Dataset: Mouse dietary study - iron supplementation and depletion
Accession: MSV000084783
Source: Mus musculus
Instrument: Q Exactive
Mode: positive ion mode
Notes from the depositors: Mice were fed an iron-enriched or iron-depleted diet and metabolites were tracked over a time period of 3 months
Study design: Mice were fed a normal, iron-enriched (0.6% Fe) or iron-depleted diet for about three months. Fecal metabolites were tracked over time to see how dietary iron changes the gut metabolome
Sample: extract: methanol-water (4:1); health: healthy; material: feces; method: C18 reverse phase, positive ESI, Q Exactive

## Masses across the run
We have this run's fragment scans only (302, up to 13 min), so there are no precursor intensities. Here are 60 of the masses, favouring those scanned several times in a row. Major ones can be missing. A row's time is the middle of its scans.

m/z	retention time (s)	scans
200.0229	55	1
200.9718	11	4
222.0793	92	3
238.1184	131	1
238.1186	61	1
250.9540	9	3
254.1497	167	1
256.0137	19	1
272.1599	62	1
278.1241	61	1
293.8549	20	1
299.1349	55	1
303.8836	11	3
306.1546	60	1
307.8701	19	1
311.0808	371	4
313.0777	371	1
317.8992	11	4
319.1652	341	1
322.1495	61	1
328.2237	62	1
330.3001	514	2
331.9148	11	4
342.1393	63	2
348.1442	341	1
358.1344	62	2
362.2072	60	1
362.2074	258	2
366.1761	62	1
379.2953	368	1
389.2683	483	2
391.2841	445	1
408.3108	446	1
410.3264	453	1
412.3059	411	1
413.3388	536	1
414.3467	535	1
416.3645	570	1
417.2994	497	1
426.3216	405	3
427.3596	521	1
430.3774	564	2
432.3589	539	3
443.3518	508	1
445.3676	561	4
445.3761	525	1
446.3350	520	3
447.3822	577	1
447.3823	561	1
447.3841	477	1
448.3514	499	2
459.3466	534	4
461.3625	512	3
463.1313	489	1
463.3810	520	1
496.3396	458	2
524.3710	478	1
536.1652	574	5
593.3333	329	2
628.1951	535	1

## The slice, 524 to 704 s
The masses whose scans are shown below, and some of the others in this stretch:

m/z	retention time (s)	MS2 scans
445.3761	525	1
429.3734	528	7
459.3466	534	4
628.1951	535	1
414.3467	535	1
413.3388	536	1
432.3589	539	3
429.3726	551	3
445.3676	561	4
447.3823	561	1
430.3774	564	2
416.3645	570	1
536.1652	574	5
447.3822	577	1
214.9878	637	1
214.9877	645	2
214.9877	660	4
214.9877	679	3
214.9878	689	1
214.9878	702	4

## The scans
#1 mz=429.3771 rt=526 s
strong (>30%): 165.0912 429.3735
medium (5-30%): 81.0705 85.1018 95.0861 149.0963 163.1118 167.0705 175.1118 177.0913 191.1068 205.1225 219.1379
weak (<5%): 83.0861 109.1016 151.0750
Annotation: Ranked ion formulas (unconfirmed): C26H53O2S+, score 0.19.

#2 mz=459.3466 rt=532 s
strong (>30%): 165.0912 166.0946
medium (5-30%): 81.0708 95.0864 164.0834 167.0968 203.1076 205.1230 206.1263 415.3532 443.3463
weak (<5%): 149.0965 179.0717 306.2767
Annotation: Assigned ions: 205.1230 C13H17O2+, 165.0912 C10H13O2+. C29H47O4+; most likely C29H46O4 as [M+H]+. No structure assigned. Confidence 0.88.
Possible structures for C29H46O4 [M+H]+ (probability): 0.11 CC(=CCCC(C)CCCC(C)CCCC1(C)CCc2c(C)c(O)c(C)c(C)c2O1)C(=O)O (in silico); 0.08 Cc1c(C)c2c(c(C)c1OCCCCC(=O)O)CCC(C)(C=CCC(C)CCCC(C)C)O2; 0.03 CCCC(Oc1c(C)c(C)c2c(c1C)CCC(C)(C=CCC(C)CCCC(C)C)O2)C(=O)O; 0.78 other

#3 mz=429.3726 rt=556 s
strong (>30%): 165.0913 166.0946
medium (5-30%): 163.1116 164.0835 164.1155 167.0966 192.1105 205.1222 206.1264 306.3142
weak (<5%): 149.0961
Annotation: Ion formula C29H49O2+; adduct and structure open. This scan alone may not settle the call. Confidence 0.94.

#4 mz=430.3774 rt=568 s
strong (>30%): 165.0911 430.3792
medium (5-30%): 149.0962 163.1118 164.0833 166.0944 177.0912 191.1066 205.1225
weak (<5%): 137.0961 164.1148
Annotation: Ion formula probably C29H49O2+. The selected precursor is its M+1 isotope peak. Confidence 0.79.

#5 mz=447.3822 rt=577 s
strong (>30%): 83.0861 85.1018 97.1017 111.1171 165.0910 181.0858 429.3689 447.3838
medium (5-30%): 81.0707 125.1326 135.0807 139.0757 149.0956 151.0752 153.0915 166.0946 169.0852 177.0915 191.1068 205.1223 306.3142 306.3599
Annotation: Peaks explained: 165.0910 C10H13O2+, 111.1171 C8H15+, 97.1017 C7H13+, 83.0861 C6H11+. C29H51O3+; most likely C29H50O3 as [M+H]+. No structure assigned. Confidence 0.74.
Possible structures for C29H50O3 [M+H]+ (probability): 0.28 Tocopherylquinone, CC1=C(C)C(=O)C(CCC(C)(O)CCCC(C)CCCC(C)CCCC(C)C)=C(C)C1=O; 0.13 Cc1c(O)c(C)c2c(c1CO)OC(C)(CCCC(C)CCCC(C)CCCC(C)C)CC2; 0.08 CC1=C(C)C2(O)OC(C)(CCCC(C)CCCC(C)CCCC(C)C)CCC2=C(C)C1=O; 0.07 Cc1c(C)c2c(c(C)c1OO)CCC(C)(CCCC(C)CCCC(C)CCCC(C)C)O2; 0.07 CC1=C(C)C2=C(CCC(C)(CCCC(C)CCCC(C)CCCC(C)C)O2)C(C)(O)C1=O; 0.37 other

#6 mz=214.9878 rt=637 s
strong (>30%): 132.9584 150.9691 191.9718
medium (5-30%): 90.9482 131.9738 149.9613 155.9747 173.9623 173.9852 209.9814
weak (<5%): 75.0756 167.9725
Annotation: Reads as inorganic or metal-containing ion. Confidence 0.80.

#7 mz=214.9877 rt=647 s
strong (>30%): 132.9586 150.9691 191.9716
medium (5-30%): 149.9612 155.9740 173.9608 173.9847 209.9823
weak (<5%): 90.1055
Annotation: Reads as inorganic or metal-containing ion. Confidence 0.80.

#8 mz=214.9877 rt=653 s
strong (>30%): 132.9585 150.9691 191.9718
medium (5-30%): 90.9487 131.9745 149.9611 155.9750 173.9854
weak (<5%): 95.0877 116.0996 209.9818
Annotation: Reads as inorganic or metal-containing ion. Confidence 0.80.

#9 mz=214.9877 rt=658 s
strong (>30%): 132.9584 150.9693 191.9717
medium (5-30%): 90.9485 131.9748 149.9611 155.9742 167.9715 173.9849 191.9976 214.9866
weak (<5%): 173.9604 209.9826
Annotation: Reads as inorganic or metal-containing ion. Confidence 0.80.

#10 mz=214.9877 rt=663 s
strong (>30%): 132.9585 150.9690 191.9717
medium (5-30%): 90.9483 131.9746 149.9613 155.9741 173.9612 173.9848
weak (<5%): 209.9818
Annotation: Reads as inorganic or metal-containing ion. Confidence 0.80.

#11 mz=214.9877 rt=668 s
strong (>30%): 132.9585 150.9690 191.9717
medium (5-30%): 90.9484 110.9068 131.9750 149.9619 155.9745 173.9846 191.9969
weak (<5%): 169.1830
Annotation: Reads as inorganic or metal-containing ion. Confidence 0.80.

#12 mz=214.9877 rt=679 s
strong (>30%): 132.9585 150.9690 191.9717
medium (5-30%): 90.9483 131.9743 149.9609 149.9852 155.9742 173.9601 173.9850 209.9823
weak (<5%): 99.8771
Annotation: Reads as inorganic or metal-containing ion. Confidence 0.80.

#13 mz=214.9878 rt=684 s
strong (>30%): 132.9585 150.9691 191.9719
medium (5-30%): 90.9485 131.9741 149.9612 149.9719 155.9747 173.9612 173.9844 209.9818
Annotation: Reads as inorganic or metal-containing ion. Confidence 0.80.

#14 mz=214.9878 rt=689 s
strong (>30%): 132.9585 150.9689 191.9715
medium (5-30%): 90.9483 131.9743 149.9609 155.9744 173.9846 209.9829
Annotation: Reads as inorganic or metal-containing ion. Confidence 0.80.

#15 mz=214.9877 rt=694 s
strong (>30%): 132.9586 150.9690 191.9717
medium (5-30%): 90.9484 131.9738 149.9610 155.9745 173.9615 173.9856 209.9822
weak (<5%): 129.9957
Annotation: Reads as inorganic or metal-containing ion. Confidence 0.80.

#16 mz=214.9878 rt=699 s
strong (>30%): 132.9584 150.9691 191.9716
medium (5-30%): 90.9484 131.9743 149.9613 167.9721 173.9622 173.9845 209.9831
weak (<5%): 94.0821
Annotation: Reads as inorganic or metal-containing ion. Confidence 0.80.

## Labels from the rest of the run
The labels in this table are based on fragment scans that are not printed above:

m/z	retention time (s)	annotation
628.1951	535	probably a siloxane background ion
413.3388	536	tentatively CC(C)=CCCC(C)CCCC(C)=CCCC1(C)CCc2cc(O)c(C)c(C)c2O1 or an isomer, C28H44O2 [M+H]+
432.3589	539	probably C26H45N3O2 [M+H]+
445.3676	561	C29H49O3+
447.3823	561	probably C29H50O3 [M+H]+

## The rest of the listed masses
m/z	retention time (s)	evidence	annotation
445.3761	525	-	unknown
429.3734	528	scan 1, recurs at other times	unknown (perhaps background, or a peak's tail)
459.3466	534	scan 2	probably C29H46O4 [M+H]+
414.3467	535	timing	probably [M+H-H2O]+ of the molecule that gives 432.3589 (C26H45N3O2)
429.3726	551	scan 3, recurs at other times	probably C29H49O2+ (perhaps background, or a peak's tail)
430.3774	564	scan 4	perhaps an isotope peak of C29H49O2+
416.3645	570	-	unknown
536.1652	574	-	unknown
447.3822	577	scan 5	probably C29H50O3 [M+H]+
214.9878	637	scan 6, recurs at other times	probably an inorganic or metal-containing ion (perhaps background, or a peak's tail)
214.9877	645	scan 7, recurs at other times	probably an inorganic or metal-containing ion (perhaps background, or a peak's tail)
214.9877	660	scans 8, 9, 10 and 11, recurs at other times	probably an inorganic or metal-containing ion (perhaps background, or a peak's tail)
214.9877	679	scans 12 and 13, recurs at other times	probably an inorganic or metal-containing ion (perhaps background, or a peak's tail)
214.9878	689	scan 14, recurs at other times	probably an inorganic or metal-containing ion (perhaps background, or a peak's tail)
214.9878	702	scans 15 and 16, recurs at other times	probably an inorganic or metal-containing ion (perhaps background, or a peak's tail)

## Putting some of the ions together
- At 539 s, 2 masses probably come from one molecule, C26H45N3O2: 432.3589 [M+H]+ and 414.3467 [M+H-H2O]+.